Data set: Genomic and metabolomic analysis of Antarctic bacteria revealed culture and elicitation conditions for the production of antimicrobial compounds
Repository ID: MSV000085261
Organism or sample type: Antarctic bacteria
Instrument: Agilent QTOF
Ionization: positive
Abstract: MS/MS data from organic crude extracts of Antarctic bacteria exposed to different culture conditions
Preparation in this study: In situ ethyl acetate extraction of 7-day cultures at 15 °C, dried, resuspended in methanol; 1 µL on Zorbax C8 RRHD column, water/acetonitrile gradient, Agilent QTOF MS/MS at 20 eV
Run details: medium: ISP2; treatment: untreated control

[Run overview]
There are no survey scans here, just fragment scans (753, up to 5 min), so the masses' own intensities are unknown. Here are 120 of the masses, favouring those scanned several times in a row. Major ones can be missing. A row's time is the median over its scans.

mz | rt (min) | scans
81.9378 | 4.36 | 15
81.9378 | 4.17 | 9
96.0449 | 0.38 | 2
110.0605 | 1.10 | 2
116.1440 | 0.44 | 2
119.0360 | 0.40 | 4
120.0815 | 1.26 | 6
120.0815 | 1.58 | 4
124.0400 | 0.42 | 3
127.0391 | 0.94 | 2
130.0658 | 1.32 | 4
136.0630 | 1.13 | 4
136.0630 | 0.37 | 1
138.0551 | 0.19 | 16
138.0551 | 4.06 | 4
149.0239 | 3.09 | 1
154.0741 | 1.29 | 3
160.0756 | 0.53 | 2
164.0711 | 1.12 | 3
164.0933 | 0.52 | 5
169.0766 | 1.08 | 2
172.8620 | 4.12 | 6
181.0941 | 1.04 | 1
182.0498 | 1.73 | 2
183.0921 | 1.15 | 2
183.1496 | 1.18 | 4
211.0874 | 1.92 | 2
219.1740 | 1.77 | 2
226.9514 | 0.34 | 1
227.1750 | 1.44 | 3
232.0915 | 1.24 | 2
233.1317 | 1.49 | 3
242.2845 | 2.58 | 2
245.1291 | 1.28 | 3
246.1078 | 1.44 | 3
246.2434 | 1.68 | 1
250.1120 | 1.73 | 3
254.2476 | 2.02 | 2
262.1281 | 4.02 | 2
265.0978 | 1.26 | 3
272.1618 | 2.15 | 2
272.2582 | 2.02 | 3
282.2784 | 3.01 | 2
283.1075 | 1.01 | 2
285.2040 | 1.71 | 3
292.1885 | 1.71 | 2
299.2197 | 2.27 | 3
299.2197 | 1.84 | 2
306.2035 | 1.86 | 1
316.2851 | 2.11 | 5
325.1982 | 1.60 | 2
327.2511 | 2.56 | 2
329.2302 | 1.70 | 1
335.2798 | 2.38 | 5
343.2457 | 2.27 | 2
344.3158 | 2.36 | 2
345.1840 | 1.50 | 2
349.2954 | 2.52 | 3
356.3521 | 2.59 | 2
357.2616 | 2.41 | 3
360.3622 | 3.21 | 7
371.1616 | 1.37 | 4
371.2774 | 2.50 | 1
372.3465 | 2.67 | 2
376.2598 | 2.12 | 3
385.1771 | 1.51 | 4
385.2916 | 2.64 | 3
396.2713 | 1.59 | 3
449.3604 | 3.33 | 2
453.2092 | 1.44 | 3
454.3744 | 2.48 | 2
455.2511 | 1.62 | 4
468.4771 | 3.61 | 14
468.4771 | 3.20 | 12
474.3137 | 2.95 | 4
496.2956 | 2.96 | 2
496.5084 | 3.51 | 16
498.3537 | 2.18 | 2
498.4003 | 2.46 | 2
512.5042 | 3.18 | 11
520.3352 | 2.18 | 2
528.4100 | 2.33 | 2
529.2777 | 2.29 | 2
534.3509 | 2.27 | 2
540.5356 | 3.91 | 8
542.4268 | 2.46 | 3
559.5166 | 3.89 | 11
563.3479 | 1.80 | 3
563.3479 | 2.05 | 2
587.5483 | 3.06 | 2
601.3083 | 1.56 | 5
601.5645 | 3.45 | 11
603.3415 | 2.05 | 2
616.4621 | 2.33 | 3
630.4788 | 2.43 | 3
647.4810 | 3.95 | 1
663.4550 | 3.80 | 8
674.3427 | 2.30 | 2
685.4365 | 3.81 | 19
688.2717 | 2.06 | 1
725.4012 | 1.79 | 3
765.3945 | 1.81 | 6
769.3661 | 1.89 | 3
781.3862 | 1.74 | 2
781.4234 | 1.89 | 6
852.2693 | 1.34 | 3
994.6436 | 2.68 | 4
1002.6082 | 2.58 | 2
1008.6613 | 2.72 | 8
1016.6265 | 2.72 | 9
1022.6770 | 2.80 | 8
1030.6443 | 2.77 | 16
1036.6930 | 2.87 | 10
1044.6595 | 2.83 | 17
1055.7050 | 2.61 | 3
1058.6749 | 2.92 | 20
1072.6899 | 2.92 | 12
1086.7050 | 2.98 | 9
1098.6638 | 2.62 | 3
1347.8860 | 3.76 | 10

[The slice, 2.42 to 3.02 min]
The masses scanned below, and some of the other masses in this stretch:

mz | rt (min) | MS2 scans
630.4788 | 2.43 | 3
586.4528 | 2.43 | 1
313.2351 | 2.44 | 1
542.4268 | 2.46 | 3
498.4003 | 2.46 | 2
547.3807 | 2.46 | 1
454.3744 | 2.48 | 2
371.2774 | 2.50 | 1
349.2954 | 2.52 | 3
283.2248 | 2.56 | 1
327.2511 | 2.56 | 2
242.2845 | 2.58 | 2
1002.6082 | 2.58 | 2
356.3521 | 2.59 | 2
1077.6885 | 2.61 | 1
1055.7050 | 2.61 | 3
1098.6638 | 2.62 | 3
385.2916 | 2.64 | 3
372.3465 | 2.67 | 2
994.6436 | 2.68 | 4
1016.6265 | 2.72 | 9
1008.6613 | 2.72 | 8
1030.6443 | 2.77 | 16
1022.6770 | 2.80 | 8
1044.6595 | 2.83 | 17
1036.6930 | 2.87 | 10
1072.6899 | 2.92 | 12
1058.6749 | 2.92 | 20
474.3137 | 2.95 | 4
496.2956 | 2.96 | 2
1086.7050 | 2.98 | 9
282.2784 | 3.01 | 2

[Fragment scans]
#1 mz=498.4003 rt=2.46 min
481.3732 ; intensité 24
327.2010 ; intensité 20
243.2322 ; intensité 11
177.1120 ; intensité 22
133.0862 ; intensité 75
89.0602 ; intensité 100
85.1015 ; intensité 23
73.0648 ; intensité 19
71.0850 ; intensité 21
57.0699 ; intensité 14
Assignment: Tentatively CCCCCCCCCCCOCCOCCOCCOCCOCCOCCOCCO or a related isomer (C25H52O8, [M+NH4]+). Estimated probability 0.54. Class: Organooxygen compounds.
Peak formulas, by exact mass:
m/z 481.3732 C25H53O8+ (loss of NH3)
m/z 327.2010 C14H31O8+ (loss of C11H25N)
m/z 243.2322 C15H31O2+
m/z 177.1120 C8H17O4+
m/z 133.0862 C6H13O3+
m/z 89.0602 C4H9O2+
m/z 85.1015 C6H13+
m/z 73.0648 C4H9O+
m/z 71.0850 C5H11+
m/z 57.0699 C4H9+

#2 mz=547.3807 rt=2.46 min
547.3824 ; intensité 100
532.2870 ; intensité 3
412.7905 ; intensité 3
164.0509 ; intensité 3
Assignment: The ion is C27H56NaO9+. This ion alone may not settle the call.

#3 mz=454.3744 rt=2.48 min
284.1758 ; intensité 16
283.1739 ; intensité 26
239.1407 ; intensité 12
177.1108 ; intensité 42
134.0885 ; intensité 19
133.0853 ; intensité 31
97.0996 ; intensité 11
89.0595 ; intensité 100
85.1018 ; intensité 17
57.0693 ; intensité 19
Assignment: Tentatively CCCCCCCCCCCOCCOCCOCCOCCOCCOCCO or a related isomer (C23H48O7, [M+NH4]+). Estimated probability 0.62. Class: Organooxygen compounds.
Peak formulas, by exact mass:
m/z 283.1739 C12H27O7+ (loss of C11H25N)
m/z 177.1108 C8H17O4+
m/z 133.0853 C6H13O3+
m/z 97.0996 C7H13+
m/z 89.0595 C4H9O2+
m/z 85.1018 C6H13+
m/z 57.0693 C4H9+

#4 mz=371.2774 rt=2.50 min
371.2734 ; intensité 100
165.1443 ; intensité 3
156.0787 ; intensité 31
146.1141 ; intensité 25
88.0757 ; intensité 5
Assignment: The ion is C19H40NaO5+. This ion alone may not settle the call.

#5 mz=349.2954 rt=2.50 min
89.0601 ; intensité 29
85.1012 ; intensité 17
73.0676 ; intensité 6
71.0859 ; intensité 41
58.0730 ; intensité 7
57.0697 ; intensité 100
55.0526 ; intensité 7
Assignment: Tentatively 2-[2-[2-(2-undecoxyethoxy)ethoxy]ethoxy]ethanol, CCCCCCCCCCCOCCOCCOCCOCCO or a related isomer (C19H40O5, [M+H]+). Estimated probability 0.65. Class: Organooxygen compounds.
Peak formulas, by exact mass:
m/z 85.1012 C6H13+
m/z 71.0859 C5H11+
m/z 57.0697 C4H9+
m/z 55.0526 C4H7+

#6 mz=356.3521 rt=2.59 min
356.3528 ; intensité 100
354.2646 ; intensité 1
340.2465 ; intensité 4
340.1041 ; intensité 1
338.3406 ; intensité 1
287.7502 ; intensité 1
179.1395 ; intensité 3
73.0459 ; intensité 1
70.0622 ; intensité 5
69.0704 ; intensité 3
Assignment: Ion formula probably C22H46NO2+.

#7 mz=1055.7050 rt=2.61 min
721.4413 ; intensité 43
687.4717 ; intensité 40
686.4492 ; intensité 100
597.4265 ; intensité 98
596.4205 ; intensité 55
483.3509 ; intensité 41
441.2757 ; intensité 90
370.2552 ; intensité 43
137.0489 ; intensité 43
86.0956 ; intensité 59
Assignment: Tentatively CC(C)CCCCCCCCCC(O)CC(=O)NC(CCC(=O)O)C(=O)NC(CC(C)C)C(=O)NC(CC(C)C)C(=O)NC(C(=O)NC(CC(=O)O)C(=O)NC(CC(C)C)C(=O)NC(CC(C)C)C(=O)O)C(C)C or a related isomer (C53H95N7O14, [M+H]+). What was isolated is the M+1 isotope of that ion. Estimated probability 0.52.

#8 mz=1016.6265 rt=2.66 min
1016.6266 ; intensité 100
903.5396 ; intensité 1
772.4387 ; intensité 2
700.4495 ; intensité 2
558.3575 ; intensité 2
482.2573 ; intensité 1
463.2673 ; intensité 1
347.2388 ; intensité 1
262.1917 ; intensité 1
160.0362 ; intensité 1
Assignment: Likely formula C50H87N7O13 ([M+Na]+, ion C50H87N7NaO13+). A better scan would help confirm this. Estimated probability 0.76.
Peak formulas, by exact mass:
m/z 1016.6266 C50H87N7NaO13+ (precursor)
m/z 262.1917 C15H24N3O+
Possible structures for C50H87N7O13 [M+Na]+ (probability):
0.33 Lipopeptide NO, CC(C)CCCCCCC1CC(=O)NC(CCC(=O)O)C(=O)NC(CC(C)C)C(=O)NC(CC(C)C)C(=O)NC(C(C)C)C(=O)NC(CC(=O)O)C(=O)NC(CC(C)C)C(=O)NC(CC(C)C)C(=O)O1
0.13 CCCCCCCCCC1CC(=O)NC(CCC(=O)O)C(=O)NC(CC(C)C)C(=O)NC(CC(C)C)C(=O)NC(C(C)C)C(=O)NC(CC(=O)O)C(=O)NC(CC(C)C)C(=O)NC(CC(C)C)C(=O)O1
0.54 other

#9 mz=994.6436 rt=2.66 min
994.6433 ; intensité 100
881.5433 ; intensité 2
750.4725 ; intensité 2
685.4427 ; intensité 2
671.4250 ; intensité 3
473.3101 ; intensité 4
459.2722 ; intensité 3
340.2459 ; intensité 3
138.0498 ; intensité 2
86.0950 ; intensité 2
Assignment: Appears at about the same time as scan 8, and the two masses fit one molecule, C50H87N7O13, as [M+Na]+ there and [M+H]+ here. So this ion is probably C50H88N7O13+.
Peak formulas, by exact mass:
m/z 994.6433 C50H88N7O13+ (precursor)
m/z 86.0950 C5H12N+
Possible structures for C50H87N7O13 [M+H]+ (probability):
0.13 CCCCCCCCCC1CC(=O)NC(CCC(=O)O)C(=O)NC(CC(C)C)C(=O)NC(CC(C)C)C(=O)NC(C(C)C)C(=O)NC(CC(=O)O)C(=O)NC(CC(C)C)C(=O)NC(CC(C)C)C(=O)O1
0.08 Lipopeptide NO, CC(C)CCCCCCC1CC(=O)NC(CCC(=O)O)C(=O)NC(CC(C)C)C(=O)NC(CC(C)C)C(=O)NC(C(C)C)C(=O)NC(CC(=O)O)C(=O)NC(CC(C)C)C(=O)NC(CC(C)C)C(=O)O1
0.79 other

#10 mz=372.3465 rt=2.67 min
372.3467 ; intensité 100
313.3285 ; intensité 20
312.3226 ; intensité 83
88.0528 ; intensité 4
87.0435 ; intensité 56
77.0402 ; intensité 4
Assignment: Likely formula C22H45NO3 ([M+H]+, ion C22H46NO3+). Estimated probability 0.77.
Peak formulas, by exact mass:
m/z 372.3467 C22H46NO3+ (precursor)
m/z 312.3226 C20H42NO+ (loss of C2H4O2)
m/z 87.0435 C4H7O2+
Possible structures for C22H45NO3 [M+H]+ (probability):
0.17 CCCCCCCCCCCCCCCCN(CCO)CCOC(C)=O (in silico)
0.83 other

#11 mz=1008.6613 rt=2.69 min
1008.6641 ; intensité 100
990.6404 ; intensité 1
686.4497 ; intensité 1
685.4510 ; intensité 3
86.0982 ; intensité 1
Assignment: Tentatively CCC(C)CCCCCCC1CC(=O)NC(CCC(=O)O)C(=O)NC(CC(C)C)C(=O)NC(CC(C)C)C(=O)NC(C(C)C)C(=O)NC(CC(=O)O)C(=O)NC(CC(C)C)C(=O)NC(CC(C)C)C(=O)O1 or a related isomer (C51H89N7O13, [M+H]+). A better scan would help confirm this. Estimated probability 0.51.
Peak formulas, by exact mass:
m/z 1008.6641 C51H90N7O13+ (precursor)
m/z 990.6404 C51H88N7O12+ (loss of H2O)

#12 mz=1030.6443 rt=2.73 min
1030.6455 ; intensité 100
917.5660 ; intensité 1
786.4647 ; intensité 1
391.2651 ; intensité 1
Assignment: Appears at about the same time as scan 11, and together they fit one molecule, C51H89N7O13, as [M+H]+ there and [M+Na]+ here. Going by this scan only: Tentatively Surfactin A, CC(C)CCCCCCCC1CC(=O)NC(CCC(=O)O)C(=O)NC(CC(C)C)C(=O)NC(CC(C)C)C(=O)NC(C(C)C)C(=O)NC(CC(=O)O)C(=O)NC(CC(C)C)C(=O)NC(CC(C)C)C(=O)O1 or a related isomer (C51H89N7O13, [M+Na]+). A better scan would help confirm this. Estimated probability 0.52.

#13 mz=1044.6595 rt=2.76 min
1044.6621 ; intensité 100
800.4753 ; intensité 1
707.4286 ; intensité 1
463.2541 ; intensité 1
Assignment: Likely Surfactin B, CC(C)CCCCCCCCC1CC(=O)NC(CCC(=O)O)C(=O)NC(CC(C)C)C(=O)NC(CC(C)C)C(=O)NC(C(C)C)C(=O)NC(CC(=O)O)C(=O)NC(CC(C)C)C(=O)NC(CC(C)C)C(=O)O1 or a close isomer (C52H91N7O13, [M+Na]+). Estimated probability 0.75. Class: Peptidomimetics.

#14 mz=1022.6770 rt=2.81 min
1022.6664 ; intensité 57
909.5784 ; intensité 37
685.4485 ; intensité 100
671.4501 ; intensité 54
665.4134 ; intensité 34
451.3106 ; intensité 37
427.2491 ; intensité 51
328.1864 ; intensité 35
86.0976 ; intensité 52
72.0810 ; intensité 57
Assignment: Appears at about the same time as scan 13, and the two masses fit one molecule, C52H91N7O13, as [M+Na]+ there and [M+H]+ here. Likely Surfactin B, CC(C)CCCCCCCCC1CC(=O)NC(CCC(=O)O)C(=O)NC(CC(C)C)C(=O)NC(CC(C)C)C(=O)NC(C(C)C)C(=O)NC(CC(=O)O)C(=O)NC(CC(C)C)C(=O)NC(CC(C)C)C(=O)O1 or a close isomer (C52H91N7O13, [M+H]+). Estimated probability 0.89. Class: Peptidomimetics. A better scan would help confirm this.
Peak formulas, by exact mass:
m/z 1022.6664 C52H92N7O13+ (precursor)
m/z 86.0976 C5H12N+
m/z 72.0810 C4H10N+
Possible structures for C52H91N7O13 [M+H]+ (probability):
0.18 Surfactin B, CC(C)CCCCCCCCC1CC(=O)NC(CCC(=O)O)C(=O)NC(CC(C)C)C(=O)NC(CC(C)C)C(=O)NC(C(C)C)C(=O)NC(CC(=O)O)C(=O)NC(CC(C)C)C(=O)NC(CC(C)C)C(=O)O1
0.12 CCC(C)C1NC(=O)C(CC(C)C)NC(=O)C(CC(=O)O)NC(=O)C(C(C)C)NC(=O)C(CC(C)C)NC(=O)C(CC(C)C)NC(=O)C(CCC(=O)O)NC(=O)CC(CCCCCCCCC(C)C)OC1=O
0.06 Surfactin, CCCCCCCCCCCC1CC(=O)NC(CCC(=O)O)C(=O)NC(CC(C)C)C(=O)NC(CC(C)C)C(=O)NC(C(C)C)C(=O)NC(CC(=O)O)C(=O)NC(CC(C)C)C(=O)NC(CC(C)C)C(=O)O1
0.03 COC(=O)CC1NC(=O)C(C(C)C)NC(=O)C(CC(C)C)NC(=O)C(CC(C)C)NC(=O)C(CCC(=O)O)NC(=O)CC(CCCCCCCCC(C)C)OC(=O)C(C(C)C)NC(=O)C(CC(C)C)NC1=O
0.03 CCC(C)CCCCCCCC1CC(=O)NC(CCC(=O)O)C(=O)NC(CC(C)C)C(=O)NC(CC(C)C)C(=O)NC(C(C)C)C(=O)NC(CC(=O)O)C(=O)NC(CC(C)C)C(=O)NC(CC(C)C)C(=O)O1
0.58 other

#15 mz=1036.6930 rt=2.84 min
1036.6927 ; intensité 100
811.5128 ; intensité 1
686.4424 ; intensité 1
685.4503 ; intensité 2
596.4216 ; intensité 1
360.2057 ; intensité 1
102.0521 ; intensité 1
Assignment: Ion formula probably C53H94N7O13+. Estimated probability 0.69.

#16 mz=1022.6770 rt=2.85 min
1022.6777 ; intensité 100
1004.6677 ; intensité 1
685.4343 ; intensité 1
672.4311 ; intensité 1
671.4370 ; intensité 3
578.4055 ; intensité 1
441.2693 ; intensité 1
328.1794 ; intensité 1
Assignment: Elutes with scan 13, and the two masses fit one molecule, C52H91N7O13, as [M+Na]+ there and [M+H]+ here. The ion is then C52H92N7O13+.
Peak formulas, by exact mass:
m/z 1022.6777 C52H92N7O13+ (precursor)
m/z 1004.6677 C52H90N7O12+ (loss of H2O)

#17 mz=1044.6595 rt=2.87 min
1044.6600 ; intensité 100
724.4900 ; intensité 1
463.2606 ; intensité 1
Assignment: Likely Surfactin B, CC(C)CCCCCCCCC1CC(=O)NC(CCC(=O)O)C(=O)NC(CC(C)C)C(=O)NC(CC(C)C)C(=O)NC(C(C)C)C(=O)NC(CC(=O)O)C(=O)NC(CC(C)C)C(=O)NC(CC(C)C)C(=O)O1 or a close isomer (C52H91N7O13, [M+Na]+). Estimated probability 0.74. Class: Peptidomimetics. A better scan would help confirm this.

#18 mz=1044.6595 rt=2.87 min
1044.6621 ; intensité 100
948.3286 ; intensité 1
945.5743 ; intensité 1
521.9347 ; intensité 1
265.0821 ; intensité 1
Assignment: Tentatively Surfactin B, CC(C)CCCCCCCCC1CC(=O)NC(CCC(=O)O)C(=O)NC(CC(C)C)C(=O)NC(CC(C)C)C(=O)NC(C(C)C)C(=O)NC(CC(=O)O)C(=O)NC(CC(C)C)C(=O)NC(CC(C)C)C(=O)O1 or a related isomer (C52H91N7O13, [M+Na]+). A better scan would help confirm this. Estimated probability 0.69.
Possible structures for C52H91N7O13 [M+Na]+ (probability):
0.13 Surfactin B, CC(C)CCCCCCCCC1CC(=O)NC(CCC(=O)O)C(=O)NC(CC(C)C)C(=O)NC(CC(C)C)C(=O)NC(C(C)C)C(=O)NC(CC(=O)O)C(=O)NC(CC(C)C)C(=O)NC(CC(C)C)C(=O)O1
0.04 Surfactin, CCCCCCCCCCCC1CC(=O)NC(CCC(=O)O)C(=O)NC(CC(C)C)C(=O)NC(CC(C)C)C(=O)NC(C(C)C)C(=O)NC(CC(=O)O)C(=O)NC(CC(C)C)C(=O)NC(CC(C)C)C(=O)O1
0.83 other

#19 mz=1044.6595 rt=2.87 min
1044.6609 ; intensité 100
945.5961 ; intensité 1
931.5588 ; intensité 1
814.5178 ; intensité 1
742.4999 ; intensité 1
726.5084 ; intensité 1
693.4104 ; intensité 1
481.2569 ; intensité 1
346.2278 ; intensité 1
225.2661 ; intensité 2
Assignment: Ion formula probably C52H91N7NaO13+. A better scan would help confirm this. Estimated probability 0.83.

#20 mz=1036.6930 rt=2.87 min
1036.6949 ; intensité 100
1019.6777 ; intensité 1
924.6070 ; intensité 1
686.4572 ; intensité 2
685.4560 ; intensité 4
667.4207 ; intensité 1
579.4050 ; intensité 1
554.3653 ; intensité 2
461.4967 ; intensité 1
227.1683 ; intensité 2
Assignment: Likely Surfactin C, CC(C)CCCCCCCCCC1CC(O)=NC(CCC(=O)O)C(O)=NC(CC(C)C)C(O)=NC(CC(C)C)C(O)=NC(C(C)C)C(O)=NC(CC(=O)O)C(O)=NC(CC(C)C)C(O)=NC(CC(C)C)C(=O)O1 or a close isomer (C53H93N7O13, [M+H]+). A better scan would help confirm this. Estimated probability 0.72.

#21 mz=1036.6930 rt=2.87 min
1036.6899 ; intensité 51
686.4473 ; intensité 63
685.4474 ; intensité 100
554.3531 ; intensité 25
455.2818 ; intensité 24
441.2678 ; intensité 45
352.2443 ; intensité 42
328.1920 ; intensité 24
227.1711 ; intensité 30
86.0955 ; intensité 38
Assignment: Likely Surfactin C, CC(C)CCCCCCCCCC1CC(O)=NC(CCC(=O)O)C(O)=NC(CC(C)C)C(O)=NC(CC(C)C)C(O)=NC(C(C)C)C(O)=NC(CC(=O)O)C(O)=NC(CC(C)C)C(O)=NC(CC(C)C)C(=O)O1 or a close isomer (C53H93N7O13, [M+H]+). Estimated probability 0.77. Class: Peptidomimetics.
Peak formulas, by exact mass:
m/z 1036.6899 C53H94N7O13+ (precursor)
m/z 86.0955 C5H12N+

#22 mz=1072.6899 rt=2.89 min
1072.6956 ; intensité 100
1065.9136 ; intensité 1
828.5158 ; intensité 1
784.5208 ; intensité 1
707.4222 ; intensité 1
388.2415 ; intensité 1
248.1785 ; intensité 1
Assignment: Ion formula probably C54H95N7NaO13+. A better scan would help confirm this. Estimated probability 0.72.
Possible structures for C54H95N7O13 [M+Na]+ (probability):
0.16 CCCCCCCCCCCCCCCC1CC(O)=NC(CCC(=O)O)C(O)=NC(CC(C)C)C(O)=NC(CC(C)C)C(O)=NC(C)C(O)=NC(CC(=O)O)C(O)=NC(CC(C)C)C(O)=NC(CC(C)C)C(=O)O1
0.04 Surfactin D, CC(C)CCCCCCCCCCC1CC(=O)NC(CCC(=O)O)C(=O)NC(CC(C)C)C(=O)NC(CC(C)C)C(=O)NC(C(C)C)C(=O)NC(CC(=O)O)C(=O)NC(CC(C)C)C(=O)NC(CC(C)C)C(=O)O1
0.80 other

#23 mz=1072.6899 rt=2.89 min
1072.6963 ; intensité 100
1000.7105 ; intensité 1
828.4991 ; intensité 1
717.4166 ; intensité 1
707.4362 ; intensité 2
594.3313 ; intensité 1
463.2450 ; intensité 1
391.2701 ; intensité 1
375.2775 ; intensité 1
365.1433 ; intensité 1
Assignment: Tentatively Surfactin D, CC(C)CCCCCCCCCCC1CC(=O)NC(CCC(=O)O)C(=O)NC(CC(C)C)C(=O)NC(CC(C)C)C(=O)NC(C(C)C)C(=O)NC(CC(=O)O)C(=O)NC(CC(C)C)C(=O)NC(CC(C)C)C(=O)O1 or a related isomer (C54H95N7O13, [M+Na]+). A better scan would help confirm this. Estimated probability 0.67.
Possible structures for C54H95N7O13 [M+Na]+ (probability):
0.25 Surfactin D, CC(C)CCCCCCCCCCC1CC(=O)NC(CCC(=O)O)C(=O)NC(CC(C)C)C(=O)NC(CC(C)C)C(=O)NC(C(C)C)C(=O)NC(CC(=O)O)C(=O)NC(CC(C)C)C(=O)NC(CC(C)C)C(=O)O1
0.03 CCCC1NC(=O)C(CCC(=O)O)NC(=O)CC(CCCCCCCCCCCC(C)C)OC(=O)C(C(C)C)NC(=O)C(CC(C)C)NC(=O)C(CC(=O)O)NC(=O)C(CC(C)C)NC(=O)C(CC(C)C)NC1=O
0.03 CCCCCCCCCCCCCC1CC(=O)NC(CCC(=O)O)C(=O)NC(CC(C)C)C(=O)NC(CC(C)C)C(=O)NC(CC(C)C)C(=O)NC(CC(=O)O)C(=O)NC(CC(C)C)C(=O)NC(C(C)C)C(=O)O1
0.69 other

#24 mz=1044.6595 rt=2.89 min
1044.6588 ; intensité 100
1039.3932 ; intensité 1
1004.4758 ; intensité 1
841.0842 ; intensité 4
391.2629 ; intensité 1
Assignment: Ion formula probably C52H91N7NaO13+. A better scan would help confirm this.

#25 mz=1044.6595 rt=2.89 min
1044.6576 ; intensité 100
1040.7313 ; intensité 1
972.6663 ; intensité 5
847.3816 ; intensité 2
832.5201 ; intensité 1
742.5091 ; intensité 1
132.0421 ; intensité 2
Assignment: Likely Surfactin B, CC(C)CCCCCCCCC1CC(=O)NC(CCC(=O)O)C(=O)NC(CC(C)C)C(=O)NC(CC(C)C)C(=O)NC(C(C)C)C(=O)NC(CC(=O)O)C(=O)NC(CC(C)C)C(=O)NC(CC(C)C)C(=O)O1 or a close isomer (C52H91N7O13, [M+Na]+). A better scan would help confirm this. Estimated probability 0.70.
Peak formulas, by exact mass:
m/z 1044.6576 C52H91N7NaO13+ (precursor)
m/z 132.0421 C6H7NNaO+
Possible structures for C52H91N7O13 [M+Na]+ (probability):
0.29 Surfactin B, CC(C)CCCCCCCCC1CC(=O)NC(CCC(=O)O)C(=O)NC(CC(C)C)C(=O)NC(CC(C)C)C(=O)NC(C(C)C)C(=O)NC(CC(=O)O)C(=O)NC(CC(C)C)C(=O)NC(CC(C)C)C(=O)O1
0.06 Surfactin, CCCCCCCCCCCC1CC(=O)NC(CCC(=O)O)C(=O)NC(CC(C)C)C(=O)NC(CC(C)C)C(=O)NC(C(C)C)C(=O)NC(CC(=O)O)C(=O)NC(CC(C)C)C(=O)NC(CC(C)C)C(=O)O1
0.65 other

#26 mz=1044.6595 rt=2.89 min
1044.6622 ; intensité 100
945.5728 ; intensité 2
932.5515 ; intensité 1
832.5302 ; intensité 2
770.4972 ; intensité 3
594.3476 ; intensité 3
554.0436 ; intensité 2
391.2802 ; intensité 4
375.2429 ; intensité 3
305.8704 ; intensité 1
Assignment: Tentatively Surfactin B, CC(C)CCCCCCCCC1CC(=O)NC(CCC(=O)O)C(=O)NC(CC(C)C)C(=O)NC(CC(C)C)C(=O)NC(C(C)C)C(=O)NC(CC(=O)O)C(=O)NC(CC(C)C)C(=O)NC(CC(C)C)C(=O)O1 or a related isomer (C52H91N7O13, [M+Na]+). A better scan would help confirm this. Estimated probability 0.52.

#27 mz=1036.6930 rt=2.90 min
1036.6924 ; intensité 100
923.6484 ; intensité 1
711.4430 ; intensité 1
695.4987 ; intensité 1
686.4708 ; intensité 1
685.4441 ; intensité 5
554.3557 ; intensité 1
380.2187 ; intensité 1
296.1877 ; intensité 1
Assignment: Ion formula probably C53H94N7O13+. Estimated probability 0.56.
Possible structures for C53H93N7O13 [M+H]+ (probability):
0.18 Surfactin C, CC(C)CCCCCCCCCC1CC(O)=NC(CCC(=O)O)C(O)=NC(CC(C)C)C(O)=NC(CC(C)C)C(O)=NC(C(C)C)C(O)=NC(CC(=O)O)C(O)=NC(CC(C)C)C(O)=NC(CC(C)C)C(=O)O1
0.82 other

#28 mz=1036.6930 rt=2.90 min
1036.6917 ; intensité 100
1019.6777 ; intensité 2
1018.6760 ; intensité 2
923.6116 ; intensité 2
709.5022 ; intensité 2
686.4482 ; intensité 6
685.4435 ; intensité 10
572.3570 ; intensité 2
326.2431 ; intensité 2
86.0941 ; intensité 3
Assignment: Tentatively CCCCCCCCCCCCCC1CC(=O)NC(CCC(=O)O)C(=O)NC(C(C)C)C(=O)NC(CC(C)C)C(=O)NC(C(C)C)C(=O)NC(CC(=O)O)C(=O)NC(CC(C)C)C(=O)NC(CC(C)C)C(=O)O1 or a related isomer (C53H93N7O13, [M+H]+). Estimated probability 0.52. Class: Peptidomimetics.
Peak formulas, by exact mass:
m/z 1036.6917 C53H94N7O13+ (precursor)
m/z 1018.6760 C53H92N7O12+ (loss of H2O)
m/z 326.2431 C17H32N3O3+

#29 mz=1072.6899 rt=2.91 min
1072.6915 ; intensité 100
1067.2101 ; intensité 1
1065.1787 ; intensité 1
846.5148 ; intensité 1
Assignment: Ion formula probably C54H95N7NaO13+. A better scan would help confirm this.

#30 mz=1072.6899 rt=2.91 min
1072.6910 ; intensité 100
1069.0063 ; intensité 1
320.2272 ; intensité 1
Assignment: Tentatively Surfactin D, CC(C)CCCCCCCCCCC1CC(=O)NC(CCC(=O)O)C(=O)NC(CC(C)C)C(=O)NC(CC(C)C)C(=O)NC(C(C)C)C(=O)NC(CC(=O)O)C(=O)NC(CC(C)C)C(=O)NC(CC(C)C)C(=O)O1 or a related isomer (C54H95N7O13, [M+Na]+). A better scan would help confirm this. Estimated probability 0.69.
Possible structures for C54H95N7O13 [M+Na]+ (probability):
0.13 Surfactin D, CC(C)CCCCCCCCCCC1CC(=O)NC(CCC(=O)O)C(=O)NC(CC(C)C)C(=O)NC(CC(C)C)C(=O)NC(C(C)C)C(=O)NC(CC(=O)O)C(=O)NC(CC(C)C)C(=O)NC(CC(C)C)C(=O)O1
0.87 other

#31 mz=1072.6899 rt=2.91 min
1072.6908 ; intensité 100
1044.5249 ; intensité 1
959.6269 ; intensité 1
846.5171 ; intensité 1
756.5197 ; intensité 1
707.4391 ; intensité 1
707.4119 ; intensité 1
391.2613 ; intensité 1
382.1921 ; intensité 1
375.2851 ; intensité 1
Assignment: Tentatively Surfactin D, CC(C)CCCCCCCCCCC1CC(=O)NC(CCC(=O)O)C(=O)NC(CC(C)C)C(=O)NC(CC(C)C)C(=O)NC(C(C)C)C(=O)NC(CC(=O)O)C(=O)NC(CC(C)C)C(=O)NC(CC(C)C)C(=O)O1 or a related isomer (C54H95N7O13, [M+Na]+). A better scan would help confirm this. Estimated probability 0.69.
Possible structures for C54H95N7O13 [M+Na]+ (probability):
0.13 Surfactin D, CC(C)CCCCCCCCCCC1CC(=O)NC(CCC(=O)O)C(=O)NC(CC(C)C)C(=O)NC(CC(C)C)C(=O)NC(C(C)C)C(=O)NC(CC(=O)O)C(=O)NC(CC(C)C)C(=O)NC(CC(C)C)C(=O)O1
0.87 other

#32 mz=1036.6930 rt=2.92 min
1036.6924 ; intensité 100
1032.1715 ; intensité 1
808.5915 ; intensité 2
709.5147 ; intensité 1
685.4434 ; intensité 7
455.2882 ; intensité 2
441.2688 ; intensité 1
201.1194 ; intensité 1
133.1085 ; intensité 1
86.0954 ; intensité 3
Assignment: Tentatively CCCCCCCCCCCCCC1CC(=O)NC(CCC(=O)O)C(=O)NC(C(C)C)C(=O)NC(CC(C)C)C(=O)NC(C(C)C)C(=O)NC(CC(=O)O)C(=O)NC(CC(C)C)C(=O)NC(CC(C)C)C(=O)O1 or a related isomer (C53H93N7O13, [M+H]+). Estimated probability 0.51. Class: Peptidomimetics. A better scan would help confirm this.
Peak formulas, by exact mass:
m/z 1036.6924 C53H94N7O13+ (precursor)
m/z 133.1085 C4H13N4O+
m/z 86.0954 C5H12N+

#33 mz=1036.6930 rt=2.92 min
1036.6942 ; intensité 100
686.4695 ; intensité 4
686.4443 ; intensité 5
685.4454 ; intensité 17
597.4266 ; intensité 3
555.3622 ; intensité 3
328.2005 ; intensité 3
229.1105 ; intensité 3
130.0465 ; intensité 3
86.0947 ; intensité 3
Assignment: Likely formula C53H93N7O13 ([M+H]+, ion C53H94N7O13+). Estimated probability 0.75.
Peak formulas, by exact mass:
m/z 1036.6942 C53H94N7O13+ (precursor)
m/z 328.2005 C19H26N3O2+
m/z 86.0947 C5H12N+

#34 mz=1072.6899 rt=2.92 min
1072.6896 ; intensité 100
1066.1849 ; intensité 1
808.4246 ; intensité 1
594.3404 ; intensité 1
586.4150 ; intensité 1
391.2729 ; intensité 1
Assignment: Ion formula probably C54H95N7NaO13+. A better scan would help confirm this. Estimated probability 0.72.

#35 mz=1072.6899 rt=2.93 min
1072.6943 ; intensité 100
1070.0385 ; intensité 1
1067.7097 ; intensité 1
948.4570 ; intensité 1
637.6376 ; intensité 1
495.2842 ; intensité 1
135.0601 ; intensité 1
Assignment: Ion formula probably C54H95N7NaO13+. A better scan would help confirm this.

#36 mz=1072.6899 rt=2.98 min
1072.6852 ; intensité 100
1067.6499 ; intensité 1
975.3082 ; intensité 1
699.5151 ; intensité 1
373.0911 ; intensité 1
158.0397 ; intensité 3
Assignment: Tentatively Surfactin D, CC(C)CCCCCCCCCCC1CC(=O)NC(CCC(=O)O)C(=O)NC(CC(C)C)C(=O)NC(CC(C)C)C(=O)NC(C(C)C)C(=O)NC(CC(=O)O)C(=O)NC(CC(C)C)C(=O)NC(CC(C)C)C(=O)O1 or a related isomer (C54H95N7O13, [M+Na]+). A better scan would help confirm this. Estimated probability 0.68.
Possible structures for C54H95N7O13 [M+Na]+ (probability):
0.13 Surfactin D, CC(C)CCCCCCCCCCC1CC(=O)NC(CCC(=O)O)C(=O)NC(CC(C)C)C(=O)NC(CC(C)C)C(=O)NC(C(C)C)C(=O)NC(CC(=O)O)C(=O)NC(CC(C)C)C(=O)NC(CC(C)C)C(=O)O1
0.87 other

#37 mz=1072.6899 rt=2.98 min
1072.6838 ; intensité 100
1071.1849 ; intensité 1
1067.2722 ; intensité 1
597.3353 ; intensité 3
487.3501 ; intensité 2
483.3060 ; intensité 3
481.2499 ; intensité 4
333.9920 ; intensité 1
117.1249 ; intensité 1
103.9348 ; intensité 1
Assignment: Tentatively Surfactin D, CC(C)CCCCCCCCCCC1CC(=O)NC(CCC(=O)O)C(=O)NC(CC(C)C)C(=O)NC(CC(C)C)C(=O)NC(C(C)C)C(=O)NC(CC(=O)O)C(=O)NC(CC(C)C)C(=O)NC(CC(C)C)C(=O)O1 or a related isomer (C54H95N7O13, [M+Na]+). A better scan would help confirm this. Estimated probability 0.69.
Possible structures for C54H95N7O13 [M+Na]+ (probability):
0.13 Surfactin D, CC(C)CCCCCCCCCCC1CC(=O)NC(CCC(=O)O)C(=O)NC(CC(C)C)C(=O)NC(CC(C)C)C(=O)NC(C(C)C)C(=O)NC(CC(=O)O)C(=O)NC(CC(C)C)C(=O)NC(CC(C)C)C(=O)O1
0.87 other

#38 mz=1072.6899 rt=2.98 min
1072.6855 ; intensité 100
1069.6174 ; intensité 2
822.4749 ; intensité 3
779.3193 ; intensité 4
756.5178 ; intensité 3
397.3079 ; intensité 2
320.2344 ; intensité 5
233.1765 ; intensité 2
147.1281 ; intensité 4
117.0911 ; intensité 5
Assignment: Tentatively Surfactin D, CC(C)CCCCCCCCCCC1CC(=O)NC(CCC(=O)O)C(=O)NC(CC(C)C)C(=O)NC(CC(C)C)C(=O)NC(C(C)C)C(=O)NC(CC(=O)O)C(=O)NC(CC(C)C)C(=O)NC(CC(C)C)C(=O)O1 or a related isomer (C54H95N7O13, [M+Na]+). A better scan would help confirm this. Estimated probability 0.69.
Peak formulas, by exact mass:
m/z 1072.6855 C54H95N7NaO13+ (precursor)
m/z 233.1765 C13H21N4+
m/z 117.0911 C6H13O2+
Possible structures for C54H95N7O13 [M+Na]+ (probability):
0.13 Surfactin D, CC(C)CCCCCCCCCCC1CC(=O)NC(CCC(=O)O)C(=O)NC(CC(C)C)C(=O)NC(CC(C)C)C(=O)NC(C(C)C)C(=O)NC(CC(=O)O)C(=O)NC(CC(C)C)C(=O)NC(CC(C)C)C(=O)O1
0.87 other

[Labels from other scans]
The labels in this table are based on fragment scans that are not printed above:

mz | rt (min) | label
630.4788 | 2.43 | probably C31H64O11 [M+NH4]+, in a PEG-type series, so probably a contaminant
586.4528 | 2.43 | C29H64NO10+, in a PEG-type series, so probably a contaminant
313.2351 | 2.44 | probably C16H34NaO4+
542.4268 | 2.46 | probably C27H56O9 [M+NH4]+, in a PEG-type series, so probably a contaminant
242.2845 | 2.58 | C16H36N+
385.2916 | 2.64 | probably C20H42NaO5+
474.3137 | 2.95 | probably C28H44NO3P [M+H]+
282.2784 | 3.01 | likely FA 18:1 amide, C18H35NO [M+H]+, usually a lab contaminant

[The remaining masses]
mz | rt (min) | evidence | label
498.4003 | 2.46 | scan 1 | tentatively CCCCCCCCCCCOCCOCCOCCOCCOCCOCCOCCO or an isomer, C25H52O8 [M+NH4]+, usually a lab contaminant
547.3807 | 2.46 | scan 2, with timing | probably [M+Na]+ of the molecule that gives 542.4268 (C27H56O9), in a PEG-type series, so probably a contaminant
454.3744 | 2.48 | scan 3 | tentatively CCCCCCCCCCCOCCOCCOCCOCCOCCOCCO or an isomer, C23H48O7 [M+NH4]+, usually a lab contaminant
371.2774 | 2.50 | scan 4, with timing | probably [M+Na]+ of the molecule that gives 349.2954 (C19H40O5), usually a lab contaminant
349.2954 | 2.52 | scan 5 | tentatively 2-[2-[2-(2-undecoxyethoxy)ethoxy]ethoxy]ethanol or an isomer, C19H40O5 [M+H]+, usually a lab contaminant
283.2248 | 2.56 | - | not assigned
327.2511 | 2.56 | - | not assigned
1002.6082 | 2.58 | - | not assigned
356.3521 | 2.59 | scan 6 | tentatively C22H46NO2+
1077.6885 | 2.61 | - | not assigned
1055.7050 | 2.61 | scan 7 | perhaps an isotope peak of C53H96N7O14+
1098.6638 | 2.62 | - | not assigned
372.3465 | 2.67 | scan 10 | probably C22H45NO3 [M+H]+
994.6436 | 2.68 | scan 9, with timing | probably [M+H]+ of the molecule that gives 1016.6265 (C50H87N7O13)
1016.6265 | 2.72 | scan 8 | probably C50H87N7O13 [M+Na]+
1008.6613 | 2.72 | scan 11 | tentatively CCC(C)CCCCCCC1CC(=O)NC(CCC(=O)O)C(=O)NC(CC(C)C)C(=O)NC(CC(C)C)C(=O)NC(C(C)C)C(=O)NC(CC(=O)O)C(=O)NC(CC(C)C)C(=O)NC(CC(C)C)C(=O)O1 or an isomer, C51H89N7O13 [M+H]+
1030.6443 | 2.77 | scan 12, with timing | tentatively Surfactin A or an isomer, C51H89N7O13 [M+Na]+, though it may just be [M+Na]+ of the molecule that gives 1008.6613 (C51H89N7O13)
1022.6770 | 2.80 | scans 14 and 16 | likely Surfactin B or an isomer, C52H91N7O13 [M+H]+
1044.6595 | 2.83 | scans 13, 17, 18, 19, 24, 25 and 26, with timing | probably [M+Na]+ of the molecule that gives 1022.6770 (likely Surfactin B or an isomer)
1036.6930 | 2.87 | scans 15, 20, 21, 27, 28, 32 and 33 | likely Surfactin C or an isomer, C53H93N7O13 [M+H]+
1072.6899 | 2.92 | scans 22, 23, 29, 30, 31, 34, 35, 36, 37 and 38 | tentatively Surfactin D or an isomer, C54H95N7O13 [M+Na]+
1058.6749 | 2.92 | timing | probably [M+Na]+ of the molecule that gives 1036.6930 (likely Surfactin C or an isomer)
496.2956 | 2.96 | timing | probably [M+Na]+ of the molecule that gives 474.3137 (C28H44NO3P)
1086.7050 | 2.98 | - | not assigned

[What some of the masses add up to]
- At 2.46 min, 2 masses probably come from one molecule, C27H56O9, in a PEG-type series, so probably a contaminant: 542.4268 [M+NH4]+ and 547.3807 [M+Na]+.
- At 2.52 min, 2 masses probably come from one molecule, tentatively 2-[2-[2-(2-undecoxyethoxy)ethoxy]ethoxy]ethanol or an isomer (C19H40O5), usually a lab contaminant: 349.2954 [M+H]+ and 371.2774 [M+Na]+.
- At 2.72 min, 2 masses probably come from one molecule, C50H87N7O13: 1016.6265 [M+Na]+ and 994.6436 [M+H]+.
- At 2.80 min, 2 masses probably come from one molecule, likely Surfactin B or an isomer (C52H91N7O13): 1022.6770 [M+H]+ and 1044.6595 [M+Na]+.
- At 2.87 min, 2 masses probably come from one molecule, likely Surfactin C or an isomer (C53H93N7O13): 1036.6930 [M+H]+ and 1058.6749 [M+Na]+.
- At 2.95 min, 2 masses probably come from one molecule, C28H44NO3P: 474.3137 [M+H]+ and 496.2956 [M+Na]+.